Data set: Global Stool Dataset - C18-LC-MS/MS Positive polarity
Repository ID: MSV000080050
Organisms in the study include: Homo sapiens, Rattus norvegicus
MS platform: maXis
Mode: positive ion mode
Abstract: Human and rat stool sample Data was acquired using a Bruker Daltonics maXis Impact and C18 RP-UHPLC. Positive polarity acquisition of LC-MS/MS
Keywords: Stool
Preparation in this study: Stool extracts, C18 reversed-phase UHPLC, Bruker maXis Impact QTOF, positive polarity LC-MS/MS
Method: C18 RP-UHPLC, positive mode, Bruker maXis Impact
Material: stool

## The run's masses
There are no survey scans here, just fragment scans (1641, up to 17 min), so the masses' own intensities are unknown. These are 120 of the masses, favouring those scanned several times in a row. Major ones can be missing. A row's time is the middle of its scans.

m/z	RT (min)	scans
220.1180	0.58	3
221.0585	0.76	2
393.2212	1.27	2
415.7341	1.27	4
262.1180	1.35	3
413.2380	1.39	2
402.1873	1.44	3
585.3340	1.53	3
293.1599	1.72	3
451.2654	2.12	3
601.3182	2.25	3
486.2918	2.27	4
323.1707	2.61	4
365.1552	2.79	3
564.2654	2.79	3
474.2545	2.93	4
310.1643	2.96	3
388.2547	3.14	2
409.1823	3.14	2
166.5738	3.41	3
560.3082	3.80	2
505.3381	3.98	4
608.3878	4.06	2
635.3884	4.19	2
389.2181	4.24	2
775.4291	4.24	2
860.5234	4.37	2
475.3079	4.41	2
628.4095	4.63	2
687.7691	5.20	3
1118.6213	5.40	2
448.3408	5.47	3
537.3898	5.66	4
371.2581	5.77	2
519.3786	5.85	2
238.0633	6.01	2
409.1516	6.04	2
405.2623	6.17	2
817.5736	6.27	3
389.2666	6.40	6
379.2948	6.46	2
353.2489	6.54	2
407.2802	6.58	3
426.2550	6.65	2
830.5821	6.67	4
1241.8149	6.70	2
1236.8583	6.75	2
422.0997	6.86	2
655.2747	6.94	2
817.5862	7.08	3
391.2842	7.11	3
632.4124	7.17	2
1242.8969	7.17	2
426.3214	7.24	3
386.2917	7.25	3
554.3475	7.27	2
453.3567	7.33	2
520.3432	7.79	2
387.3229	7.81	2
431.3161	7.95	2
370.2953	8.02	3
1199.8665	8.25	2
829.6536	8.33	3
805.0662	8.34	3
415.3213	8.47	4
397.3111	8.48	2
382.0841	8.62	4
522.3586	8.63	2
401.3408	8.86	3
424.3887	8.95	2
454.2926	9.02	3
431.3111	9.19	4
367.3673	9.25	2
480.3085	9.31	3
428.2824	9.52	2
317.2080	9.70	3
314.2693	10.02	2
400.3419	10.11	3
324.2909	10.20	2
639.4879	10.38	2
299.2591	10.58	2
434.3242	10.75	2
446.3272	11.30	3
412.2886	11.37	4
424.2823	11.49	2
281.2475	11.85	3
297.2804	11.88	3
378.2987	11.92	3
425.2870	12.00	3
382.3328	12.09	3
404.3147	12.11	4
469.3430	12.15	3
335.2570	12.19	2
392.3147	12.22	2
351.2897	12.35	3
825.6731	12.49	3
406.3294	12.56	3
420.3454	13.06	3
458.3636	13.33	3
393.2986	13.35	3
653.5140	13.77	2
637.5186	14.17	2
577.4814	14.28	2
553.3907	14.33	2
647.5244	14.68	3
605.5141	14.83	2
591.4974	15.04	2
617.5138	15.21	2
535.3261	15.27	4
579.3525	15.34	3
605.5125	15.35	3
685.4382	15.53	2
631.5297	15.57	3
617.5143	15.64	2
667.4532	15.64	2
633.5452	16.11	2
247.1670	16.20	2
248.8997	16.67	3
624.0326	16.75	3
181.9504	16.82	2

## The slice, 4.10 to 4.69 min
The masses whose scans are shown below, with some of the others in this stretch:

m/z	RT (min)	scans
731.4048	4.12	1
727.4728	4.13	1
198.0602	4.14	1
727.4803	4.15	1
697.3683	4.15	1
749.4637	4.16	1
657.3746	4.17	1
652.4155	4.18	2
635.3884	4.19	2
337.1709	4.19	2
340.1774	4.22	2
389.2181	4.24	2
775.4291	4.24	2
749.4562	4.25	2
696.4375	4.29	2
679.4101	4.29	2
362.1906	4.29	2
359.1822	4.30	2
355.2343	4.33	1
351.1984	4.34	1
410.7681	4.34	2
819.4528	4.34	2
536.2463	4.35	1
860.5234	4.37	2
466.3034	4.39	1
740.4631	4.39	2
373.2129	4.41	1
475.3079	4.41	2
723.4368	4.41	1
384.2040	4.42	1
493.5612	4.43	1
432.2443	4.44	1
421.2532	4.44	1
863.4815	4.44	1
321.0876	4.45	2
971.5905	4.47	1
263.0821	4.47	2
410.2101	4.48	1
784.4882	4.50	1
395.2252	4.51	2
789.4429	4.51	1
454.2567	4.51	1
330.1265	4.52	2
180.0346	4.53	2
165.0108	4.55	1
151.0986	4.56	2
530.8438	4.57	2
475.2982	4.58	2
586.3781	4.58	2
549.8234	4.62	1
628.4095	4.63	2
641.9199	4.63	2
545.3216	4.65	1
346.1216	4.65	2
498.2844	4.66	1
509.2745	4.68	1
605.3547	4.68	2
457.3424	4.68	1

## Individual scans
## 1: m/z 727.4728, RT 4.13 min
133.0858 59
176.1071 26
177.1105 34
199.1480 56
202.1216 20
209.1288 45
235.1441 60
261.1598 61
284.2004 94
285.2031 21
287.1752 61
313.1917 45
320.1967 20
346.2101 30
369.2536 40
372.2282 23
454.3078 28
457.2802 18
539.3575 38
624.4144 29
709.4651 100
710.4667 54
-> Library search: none. Candidate ion formulas, none certain: C38H67N2O11+, score 0.18. Neutral losses: H2O to 709.4651.

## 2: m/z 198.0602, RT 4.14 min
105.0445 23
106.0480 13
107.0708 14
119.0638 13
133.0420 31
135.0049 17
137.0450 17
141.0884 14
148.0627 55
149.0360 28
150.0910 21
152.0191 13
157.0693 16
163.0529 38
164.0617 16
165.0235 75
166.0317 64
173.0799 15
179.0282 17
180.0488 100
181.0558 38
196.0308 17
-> Best ion formula, uncertain: C9H12NO2S+. Some main peaks are unassigned, so the spectrum may be mixed.

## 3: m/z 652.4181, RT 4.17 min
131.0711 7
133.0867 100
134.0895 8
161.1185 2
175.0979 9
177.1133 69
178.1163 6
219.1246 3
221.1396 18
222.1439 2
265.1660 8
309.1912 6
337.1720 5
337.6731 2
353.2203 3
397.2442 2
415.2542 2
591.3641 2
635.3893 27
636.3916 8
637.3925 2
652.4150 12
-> [M+NH4]+ of C28H58O15, probably HO-PEG14-OH, OCCOCCOCCOCCOCCOCCOCCOCCOCCOCCOCCOCCOCCOCCO. This scan alone may not settle the call.
Ranked candidates for C28H58O15 [M+NH4]+:
HO-PEG14-OH, OCCOCCOCCOCCOCCOCCOCCOCCOCCOCCOCCOCCOCCOCCO, p=0.72
other, p=0.28
Peak formulas, by exact mass:
652.4150 C28H62NO15+ (precursor)
635.3893 C28H59O15+ (loss of NH3)
309.1912 C14H29O7+ from *CCOCCOCCOCCOCCOCCOCCO
265.1660 C12H25O6+ from *CCOCCOCCOCCOCCOCCO
221.1396 C10H21O5+ from *CCOCCOCCOCCOCCO
177.1133 C8H17O4+ from *CCOCCOCCOCCO
175.0979 C8H15O4+
133.0867 C6H13O3+ from *CCOCCOCCO
131.0711 C6H11O3+

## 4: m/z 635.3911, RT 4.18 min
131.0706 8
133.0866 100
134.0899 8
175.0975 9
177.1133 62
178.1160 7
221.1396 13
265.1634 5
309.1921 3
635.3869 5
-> Elutes with scan 3, and together they fit one molecule, C28H58O15, as [M+NH4]+ there and [M+H]+ here. [M+H]+ of C28H58O15; best candidate, uncertain: HO-PEG14-OH, OCCOCCOCCOCCOCCOCCOCCOCCOCCOCCOCCOCCOCCOCCO.
Ranked candidates for C28H58O15 [M+H]+:
HO-PEG14-OH, OCCOCCOCCOCCOCCOCCOCCOCCOCCOCCOCCOCCOCCOCCO, p=0.59
other, p=0.41
Peak formulas, by exact mass:
635.3869 C28H59O15+ (precursor)
265.1634 C12H25O6+
221.1396 C10H21O5+
177.1133 C8H17O4+
175.0975 C8H15O4+
133.0866 C6H13O3+
131.0706 C6H11O3+

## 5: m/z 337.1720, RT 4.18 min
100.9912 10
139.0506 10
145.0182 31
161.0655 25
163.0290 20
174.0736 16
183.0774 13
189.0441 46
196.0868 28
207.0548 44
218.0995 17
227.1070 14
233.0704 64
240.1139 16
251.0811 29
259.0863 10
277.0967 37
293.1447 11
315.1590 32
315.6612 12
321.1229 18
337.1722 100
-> Likely calcium adduct ion: CaC17H29O4+.

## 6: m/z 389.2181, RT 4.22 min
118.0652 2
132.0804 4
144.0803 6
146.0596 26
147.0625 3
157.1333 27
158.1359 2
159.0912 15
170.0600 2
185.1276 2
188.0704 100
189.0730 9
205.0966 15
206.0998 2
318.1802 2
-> Tentatively CC(C)CC(NC(=O)C(C)N)C(=O)NC(Cc1c[nH]c2ccccc12)C(=O)O or a related isomer (C20H28N4O4, [M+H]+).
Ranked candidates for C20H28N4O4 [M+H]+:
CC(C)CC(NC(=O)C(C)N)C(=O)NC(Cc1c[nH]c2ccccc12)C(=O)O, p=0.31
CCC(C)C(NC(=O)C(C)N)C(=O)NC(Cc1c[nH]c2ccccc12)C(=O)O, p=0.04
other, p=0.65
Peak formulas, by exact mass:
205.0966 C11H13N2O2+ (loss of C9H16N2O2)
188.0704 C11H10NO2+
159.0912 C10H11N2+
157.1333 C8H17N2O+
146.0596 C9H8NO+
144.0803 C10H10N+

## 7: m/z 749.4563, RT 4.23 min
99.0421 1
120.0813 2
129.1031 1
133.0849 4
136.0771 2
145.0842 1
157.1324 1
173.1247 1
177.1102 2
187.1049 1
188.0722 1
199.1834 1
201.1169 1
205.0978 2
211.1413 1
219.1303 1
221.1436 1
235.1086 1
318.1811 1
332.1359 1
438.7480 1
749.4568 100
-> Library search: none. No confident formula. Small ions: 129.1031 C6H13N2O+, 120.0813 C8H10N+. Commonly read as 120.0813 (phenylalanine immonium), though other structures fit.

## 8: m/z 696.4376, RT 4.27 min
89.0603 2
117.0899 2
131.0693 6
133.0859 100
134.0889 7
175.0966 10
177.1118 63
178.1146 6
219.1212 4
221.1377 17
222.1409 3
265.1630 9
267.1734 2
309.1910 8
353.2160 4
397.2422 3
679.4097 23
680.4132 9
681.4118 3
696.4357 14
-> [M+NH4]+ of C30H62O16; best candidate, uncertain: HO-PEG15-OH, OCCOCCOCCOCCOCCOCCOCCOCCOCCOCCOCCOCCOCCOCCOCCO.
Ranked candidates for C30H62O16 [M+NH4]+:
HO-PEG15-OH, OCCOCCOCCOCCOCCOCCOCCOCCOCCOCCOCCOCCOCCOCCOCCO, p=0.70
other, p=0.30
Peak formulas, by exact mass:
696.4357 C30H66NO16+ (precursor)
679.4097 C30H63O16+ (loss of NH3)
353.2160 C16H33O8+
309.1910 C14H29O7+
265.1630 C12H25O6+
221.1377 C10H21O5+
219.1212 C10H19O5+
177.1118 C8H17O4+
175.0966 C8H15O4+
133.0859 C6H13O3+
131.0693 C6H11O3+

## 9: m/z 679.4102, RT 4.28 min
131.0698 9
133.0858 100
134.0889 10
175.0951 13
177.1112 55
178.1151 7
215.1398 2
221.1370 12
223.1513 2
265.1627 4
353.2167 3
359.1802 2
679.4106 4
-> Elutes with scan 8, and the two masses fit one molecule, C30H62O16, as [M+NH4]+ there and [M+H]+ here. So this ion is probably C30H63O16+.
Peak formulas, by exact mass:
679.4106 C30H63O16+ (precursor)
221.1370 C10H21O5+
177.1112 C8H17O4+
175.0951 C8H15O4+
133.0858 C6H13O3+
131.0698 C6H11O3+

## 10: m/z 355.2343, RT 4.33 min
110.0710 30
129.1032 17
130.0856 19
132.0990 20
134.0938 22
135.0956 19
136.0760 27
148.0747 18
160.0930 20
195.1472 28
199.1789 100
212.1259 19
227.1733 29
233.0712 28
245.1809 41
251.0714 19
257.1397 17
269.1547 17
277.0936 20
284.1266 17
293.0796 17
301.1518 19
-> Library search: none. No confident formula. Small ions: 129.1032 C6H13N2O+.

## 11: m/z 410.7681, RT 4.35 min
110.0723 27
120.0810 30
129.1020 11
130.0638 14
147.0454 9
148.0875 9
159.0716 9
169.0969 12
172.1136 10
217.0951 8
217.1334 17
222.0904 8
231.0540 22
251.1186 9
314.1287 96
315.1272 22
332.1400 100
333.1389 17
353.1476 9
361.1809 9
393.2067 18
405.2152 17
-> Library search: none. No confident formula. Small ions: 120.0810 C8H10N+. Commonly read as 120.0810 (phenylalanine immonium), though other structures fit.

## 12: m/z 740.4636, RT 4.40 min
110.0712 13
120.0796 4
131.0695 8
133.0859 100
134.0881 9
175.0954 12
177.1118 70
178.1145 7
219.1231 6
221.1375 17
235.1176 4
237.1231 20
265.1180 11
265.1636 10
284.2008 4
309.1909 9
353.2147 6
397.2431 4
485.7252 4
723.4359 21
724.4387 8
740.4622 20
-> [M+NH4]+ of C32H66O17; probably HO-PEG16-OH, OCCOCCOCCOCCOCCOCCOCCOCCOCCOCCOCCOCCOCCOCCOCCOCCO or a near isomer.
Ranked candidates for C32H66O17 [M+NH4]+:
HO-PEG16-OH, OCCOCCOCCOCCOCCOCCOCCOCCOCCOCCOCCOCCOCCOCCOCCOCCO, p=0.47
CCOC(O)COCCOCCOCCOCCOCCOCCOCCOCCOCCOCCOCCOCCOCCOCCO, p=0.05
other, p=0.48
Peak formulas, by exact mass:
740.4622 C32H70NO17+ (precursor)
723.4359 C32H67O17+ (loss of NH3)
397.2431 C18H37O9+
353.2147 C16H33O8+
309.1909 C14H29O7+
284.2008 C19H26NO+
265.1636 C12H25O6+
235.1176 C10H19O6+
221.1375 C10H21O5+
219.1231 C10H19O5+
177.1118 C8H17O4+
175.0954 C8H15O4+
133.0859 C6H13O3+
131.0695 C6H11O3+

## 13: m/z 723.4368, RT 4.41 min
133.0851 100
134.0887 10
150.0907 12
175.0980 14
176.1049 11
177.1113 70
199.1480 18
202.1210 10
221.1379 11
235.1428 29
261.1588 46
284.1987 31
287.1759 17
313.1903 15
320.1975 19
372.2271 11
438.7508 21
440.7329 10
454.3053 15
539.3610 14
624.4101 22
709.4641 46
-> Comes out with scan 12, and together they fit one molecule, C32H66O17, as [M+NH4]+ there and [M+H]+ here. [M+H]+ of C32H66O17, probably HO-PEG16-OH, OCCOCCOCCOCCOCCOCCOCCOCCOCCOCCOCCOCCOCCOCCOCCOCCO.
Ranked candidates for C32H66O17 [M+H]+:
HO-PEG16-OH, OCCOCCOCCOCCOCCOCCOCCOCCOCCOCCOCCOCCOCCOCCOCCOCCO, p=0.81
other, p=0.19
Peak formulas, by exact mass:
221.1379 C10H21O5+ from *CCOCCOCCOCCOCCO
199.1480 C15H19+
177.1113 C8H17O4+ from *CCOCCOCCOCCO
133.0851 C6H13O3+ from *CCOCCOCCO

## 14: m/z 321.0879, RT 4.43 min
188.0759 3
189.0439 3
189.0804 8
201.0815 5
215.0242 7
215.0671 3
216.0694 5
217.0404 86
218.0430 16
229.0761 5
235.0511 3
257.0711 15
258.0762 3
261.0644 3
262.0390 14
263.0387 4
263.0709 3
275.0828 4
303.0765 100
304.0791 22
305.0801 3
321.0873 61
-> Likely metal adduct ion.

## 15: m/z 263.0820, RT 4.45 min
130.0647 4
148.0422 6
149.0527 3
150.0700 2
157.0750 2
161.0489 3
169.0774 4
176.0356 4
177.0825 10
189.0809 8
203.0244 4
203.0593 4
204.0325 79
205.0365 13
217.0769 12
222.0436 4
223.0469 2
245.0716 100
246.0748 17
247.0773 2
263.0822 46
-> C13H12FN2O3+; most likely C13H11FN2O3 as [M+H]+. No structure assigned.
Ranked candidates for C13H11FN2O3 [M+H]+:
Nc1cc2c(cc1F)c(=O)c(C(=O)O)cn2C1CC1, p=0.38
other, p=0.62
Peak formulas, by exact mass:
263.0822 C13H12FN2O3+ (precursor)
245.0716 C13H10FN2O2+ (loss of H2O)
217.0769 C12H10FN2O+ (loss of CH2O2)
189.0809 C11H10FN2+ (loss of C2H2O3)
177.0825 C10H10FN2+ (loss of C3H2O3)
176.0356 C9H6NO3+ (loss of C4H6FN)

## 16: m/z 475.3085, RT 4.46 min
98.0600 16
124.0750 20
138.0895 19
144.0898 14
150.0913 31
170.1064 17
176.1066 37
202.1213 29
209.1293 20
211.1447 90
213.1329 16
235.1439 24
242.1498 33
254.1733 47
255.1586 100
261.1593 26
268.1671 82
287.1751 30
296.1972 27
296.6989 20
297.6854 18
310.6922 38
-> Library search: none. No confident formula.

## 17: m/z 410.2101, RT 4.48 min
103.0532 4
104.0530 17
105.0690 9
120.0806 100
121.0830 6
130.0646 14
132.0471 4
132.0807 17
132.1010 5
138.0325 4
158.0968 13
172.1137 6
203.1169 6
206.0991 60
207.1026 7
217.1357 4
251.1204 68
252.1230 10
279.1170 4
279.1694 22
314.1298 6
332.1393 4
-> Tentatively Met-Phe-Leu, CSCCC(N)C(=O)NC(Cc1ccccc1)C(=O)NC(CC(C)C)C(=O)O or a related isomer (C20H31N3O4S, [M+H]+). Likely class: Polypeptides.
Peak formulas, by exact mass:
314.1298 C17H20N3OS+
279.1694 C15H23N2O3+ (loss of C5H9NOS)
251.1204 C13H19N2OS+ (loss of C7H13NO3)
217.1357 C10H21N2OS+ (loss of C10H11NO3)
206.0991 C12H16NS+
203.1169 C12H15N2O+
172.1137 C9H18NS+
158.0968 C11H12N+
132.1010 C6H14NO2+
132.0807 C9H10N+
130.0646 C9H8N+
120.0806 C8H10N+
105.0690 C8H9+
104.0530 C4H10NS+

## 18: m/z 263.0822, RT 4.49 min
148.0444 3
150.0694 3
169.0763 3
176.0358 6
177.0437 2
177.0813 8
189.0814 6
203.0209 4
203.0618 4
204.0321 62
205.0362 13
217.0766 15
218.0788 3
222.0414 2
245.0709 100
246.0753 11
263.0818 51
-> C13H12FN2O3+; most likely C13H11FN2O3 as [M+H]+. No structure assigned. Likely class: Quinolines and derivatives.
Ranked candidates for C13H11FN2O3 [M+H]+:
Nc1cc2c(cc1F)c(=O)c(C(=O)O)cn2C1CC1, p=0.38
other, p=0.62
Peak formulas, by exact mass:
263.0818 C13H12FN2O3+ (precursor)
245.0709 C13H10FN2O2+ (loss of H2O)
217.0766 C12H10FN2O+ (loss of CH2O2)
203.0618 C11H8FN2O+ (loss of C2H4O2)
189.0814 C11H10FN2+ (loss of C2H2O3)
177.0813 C10H10FN2+ (loss of C3H2O3)

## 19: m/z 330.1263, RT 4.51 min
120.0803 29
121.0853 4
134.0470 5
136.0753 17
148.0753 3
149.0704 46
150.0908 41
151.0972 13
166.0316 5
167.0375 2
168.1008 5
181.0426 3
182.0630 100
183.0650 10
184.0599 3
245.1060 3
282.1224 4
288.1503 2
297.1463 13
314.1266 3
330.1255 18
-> [M+H]+, C17H19N3O2S, COc1ccc2[nH]c(SCc3ncc(C)c(OC)c3C)nc2c1, Ufiprazole [level 2].
Peak formulas, by exact mass:
330.1255 C17H20N3O2S+ (precursor)
282.1224 C16H16N3O2+ (loss of CH4S)
182.0630 C9H12NOS+ from *SCc1ncc(C)c(OC)c1C
181.0426 C8H9N2OS+ from *Sc1nc2cc(OC)ccc2[nH]1
168.1008 C9H14NO2+ (loss of C8H6N2S)
166.0316 C8H8NOS+ (loss of C9H12N2O)
150.0908 C9H12NO+ from *Cc1ncc(C)c(OC)c1C
149.0704 C8H9N2O+ from *c1nc2cc(OC)ccc2[nH]1
148.0753 C9H10NO+ (loss of C8H10N2OS)
136.0753 C8H10NO+ from *c1ncc(C)c(OC)c1C
120.0803 C8H10N+

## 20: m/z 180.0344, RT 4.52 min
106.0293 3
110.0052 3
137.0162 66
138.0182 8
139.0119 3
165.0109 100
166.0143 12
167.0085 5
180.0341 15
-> Level 4: C6H5N5S | [M+H]+.

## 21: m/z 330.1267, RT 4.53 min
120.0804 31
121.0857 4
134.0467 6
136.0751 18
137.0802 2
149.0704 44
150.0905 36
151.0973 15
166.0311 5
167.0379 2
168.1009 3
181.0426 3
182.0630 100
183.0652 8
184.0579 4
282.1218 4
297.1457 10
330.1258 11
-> [M+H]+, C17H19N3O2S, n1cc(C)c(OC)c(C)c1CSc1nc2cc(OC)ccc2[nH]1, Ufiprazole [level 2].
Peak formulas, by exact mass:
330.1258 C17H20N3O2S+ (precursor)
282.1218 C16H16N3O2+ (loss of CH4S)
182.0630 C9H12NOS+ from *SCc1ncc(C)c(OC)c1C
181.0426 C8H9N2OS+ from *Sc1nc2cc(OC)ccc2[nH]1
168.1009 C9H14NO2+ (loss of C8H6N2S)
166.0311 C8H8NOS+ (loss of C9H12N2O)
150.0905 C9H12NO+ from *Cc1ncc(C)c(OC)c1C
149.0704 C8H9N2O+ from *c1nc2cc(OC)ccc2[nH]1
136.0751 C8H10NO+ from *c1ncc(C)c(OC)c1C
120.0804 C8H10N+

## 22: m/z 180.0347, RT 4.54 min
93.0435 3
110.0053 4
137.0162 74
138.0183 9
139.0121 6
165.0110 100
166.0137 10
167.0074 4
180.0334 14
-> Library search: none. No confident formula.

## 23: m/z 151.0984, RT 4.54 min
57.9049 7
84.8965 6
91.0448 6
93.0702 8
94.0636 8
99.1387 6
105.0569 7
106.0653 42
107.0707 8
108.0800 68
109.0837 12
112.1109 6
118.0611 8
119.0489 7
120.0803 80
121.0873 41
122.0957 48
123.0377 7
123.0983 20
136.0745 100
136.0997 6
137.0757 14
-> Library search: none. No confident formula. Neutral losses: CH2O to 121.0873. Small ions: 106.0653 C7H8N+, 93.0702 C7H9+.

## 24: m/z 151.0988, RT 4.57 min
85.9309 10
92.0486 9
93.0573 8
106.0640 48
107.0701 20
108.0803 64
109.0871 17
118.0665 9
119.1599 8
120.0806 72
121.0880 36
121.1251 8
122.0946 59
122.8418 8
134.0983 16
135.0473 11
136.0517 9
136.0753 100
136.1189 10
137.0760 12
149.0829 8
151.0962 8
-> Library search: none. No confident formula. Neutral losses: CH2O to 121.0880, C2H2O to 109.0871. Small ions: 120.0806 C8H10N+. Commonly read as 120.0806 (phenylalanine immonium), though other structures fit.

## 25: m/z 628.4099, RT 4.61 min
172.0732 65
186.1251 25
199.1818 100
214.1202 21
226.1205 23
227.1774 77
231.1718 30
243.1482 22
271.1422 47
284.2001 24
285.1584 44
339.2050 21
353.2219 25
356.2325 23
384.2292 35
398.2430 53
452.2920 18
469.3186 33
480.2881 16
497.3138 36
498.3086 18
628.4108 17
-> C29H54N7O8+; most likely C29H53N7O8 as [M+H]+. No structure assigned.
Peak formulas, by exact mass:
285.1584 C17H21N2O2+
284.2001 C19H26NO+
243.1482 C15H19N2O+
231.1718 C11H23N2O3+
227.1774 C17H23+
199.1818 C11H23N2O+

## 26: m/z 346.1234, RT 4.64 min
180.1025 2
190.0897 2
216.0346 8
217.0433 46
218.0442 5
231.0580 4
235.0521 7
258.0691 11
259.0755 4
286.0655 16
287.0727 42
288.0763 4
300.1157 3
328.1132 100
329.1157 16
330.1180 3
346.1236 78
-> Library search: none. Candidate ion formulas, none certain: C17H20N3O3S+, score 0.63. If right, neutral C17H19N3O3S, [M+H]+. Assuming C17H20N3O3S+: fragment formulas: 328.1132 C17H18N3O2S+, 287.0727 C16H15O3S+, 258.0691 C13H12N3OS+, 235.0521 C11H11N2O2S+, 231.0580 C12H11N2OS+, 217.0433 C11H9N2OS+. Neutral losses: H2O to 328.1132.

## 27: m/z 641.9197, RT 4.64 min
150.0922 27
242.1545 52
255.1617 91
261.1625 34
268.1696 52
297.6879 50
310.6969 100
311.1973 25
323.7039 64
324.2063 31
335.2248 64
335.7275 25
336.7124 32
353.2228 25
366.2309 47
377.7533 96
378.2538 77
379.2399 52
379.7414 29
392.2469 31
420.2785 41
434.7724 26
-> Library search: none. No confident formula. Small ions: 150.0922 C9H12NO+.

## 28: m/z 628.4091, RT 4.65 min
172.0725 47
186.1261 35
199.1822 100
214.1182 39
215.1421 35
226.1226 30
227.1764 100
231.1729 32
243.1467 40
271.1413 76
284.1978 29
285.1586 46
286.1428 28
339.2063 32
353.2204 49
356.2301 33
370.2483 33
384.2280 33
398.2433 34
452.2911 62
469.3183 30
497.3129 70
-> C29H54N7O8+; most likely C29H53N7O8 as [M+H]+. No structure assigned. This scan alone may not settle the call.
Peak formulas, by exact mass:
452.2911 C27H38N3O3+
353.2204 C17H29N4O4+
339.2063 C21H27N2O2+
285.1586 C17H21N2O2+
284.1978 C14H26N3O3+
231.1729 C16H23O+
227.1764 C12H23N2O2+
226.1226 C15H16NO+
215.1421 C15H19O+
214.1182 C9H16N3O3+
186.1261 C13H16N+

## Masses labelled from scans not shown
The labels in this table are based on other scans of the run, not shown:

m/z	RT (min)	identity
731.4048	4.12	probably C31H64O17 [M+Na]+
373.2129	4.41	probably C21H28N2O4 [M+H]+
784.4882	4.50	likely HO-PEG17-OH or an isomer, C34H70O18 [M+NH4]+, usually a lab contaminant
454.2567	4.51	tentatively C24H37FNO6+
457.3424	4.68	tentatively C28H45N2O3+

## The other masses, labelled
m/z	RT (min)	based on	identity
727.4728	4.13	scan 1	unknown
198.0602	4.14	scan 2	tentatively C9H12NO2S+ (the spectrum may be mixed)
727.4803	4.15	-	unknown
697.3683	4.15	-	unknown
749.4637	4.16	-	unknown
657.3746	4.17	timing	probably [M+Na]+ of the molecule that gives 652.4155 (likely HO-PEG14-OH), usually a lab contaminant
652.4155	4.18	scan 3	likely HO-PEG14-OH, C28H58O15 [M+NH4]+, usually a lab contaminant
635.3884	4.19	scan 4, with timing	probably [M+H]+ of the molecule that gives 652.4155 (likely HO-PEG14-OH), usually a lab contaminant
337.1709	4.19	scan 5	probably a calcium adduct ion, in a PEG-type series, so probably a contaminant
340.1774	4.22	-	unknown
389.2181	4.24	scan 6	tentatively CC(C)CC(NC(=O)C(C)N)C(=O)NC(Cc1c[nH]c2ccccc12)C(=O)O or an isomer, C20H28N4O4 [M+H]+
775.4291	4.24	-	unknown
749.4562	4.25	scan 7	unknown
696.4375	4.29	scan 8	tentatively HO-PEG15-OH, C30H62O16 [M+NH4]+, usually a lab contaminant
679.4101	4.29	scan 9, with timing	probably [M+H]+ of the molecule that gives 696.4375 (tentatively HO-PEG15-OH), usually a lab contaminant
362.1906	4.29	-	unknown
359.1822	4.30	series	likely a PEG-type polymer or detergent, one of a series with steps of C2H4O
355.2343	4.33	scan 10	unknown
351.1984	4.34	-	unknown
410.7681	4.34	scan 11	unknown
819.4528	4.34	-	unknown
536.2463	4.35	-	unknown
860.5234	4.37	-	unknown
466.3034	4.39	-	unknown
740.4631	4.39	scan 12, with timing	probably [M+NH4]+ of the molecule that gives 723.4368 (likely HO-PEG16-OH), usually a lab contaminant
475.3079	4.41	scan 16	unknown
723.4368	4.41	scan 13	likely HO-PEG16-OH, C32H66O17 [M+H]+, usually a lab contaminant
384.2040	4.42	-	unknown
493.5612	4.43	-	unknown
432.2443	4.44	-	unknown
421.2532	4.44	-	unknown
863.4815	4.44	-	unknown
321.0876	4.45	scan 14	probably a metal adduct ion
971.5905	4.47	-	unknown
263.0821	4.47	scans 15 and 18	probably C13H11FN2O3 [M+H]+
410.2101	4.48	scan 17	tentatively Met-Phe-Leu or an isomer, C20H31N3O4S [M+H]+
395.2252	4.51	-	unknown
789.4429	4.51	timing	probably [M+Na]+ of the molecule that gives 784.4882 (likely HO-PEG17-OH or an isomer), usually a lab contaminant
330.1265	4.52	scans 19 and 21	putatively Ufiprazole, C17H19N3O2S [M+H]+
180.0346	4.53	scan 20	probably C6H5N5S [M+H]+
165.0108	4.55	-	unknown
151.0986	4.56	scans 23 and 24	unknown
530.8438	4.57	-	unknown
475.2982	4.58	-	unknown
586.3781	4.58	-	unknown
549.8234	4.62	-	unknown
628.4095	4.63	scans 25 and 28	probably C29H53N7O8 [M+H]+
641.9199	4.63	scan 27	unknown
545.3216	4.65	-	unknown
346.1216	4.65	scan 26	unknown
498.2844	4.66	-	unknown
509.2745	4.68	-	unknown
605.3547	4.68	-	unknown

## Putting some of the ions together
- At 4.18 min, 3 masses probably come from one molecule, likely HO-PEG14-OH (C28H58O15), usually a lab contaminant: 652.4155 [M+NH4]+, 635.3884 [M+H]+ and 657.3746 [M+Na]+.
- At 4.29 min, 2 masses probably come from one molecule, tentatively HO-PEG15-OH (C30H62O16), usually a lab contaminant: 696.4375 [M+NH4]+ and 679.4101 [M+H]+.
- At 4.41 min, 2 masses probably come from one molecule, likely HO-PEG16-OH (C32H66O17), usually a lab contaminant: 723.4368 [M+H]+ and 740.4631 [M+NH4]+.
- At 4.50 min, 2 masses probably come from one molecule, likely HO-PEG17-OH or an isomer (C34H70O18), usually a lab contaminant: 784.4882 [M+NH4]+ and 789.4429 [M+Na]+.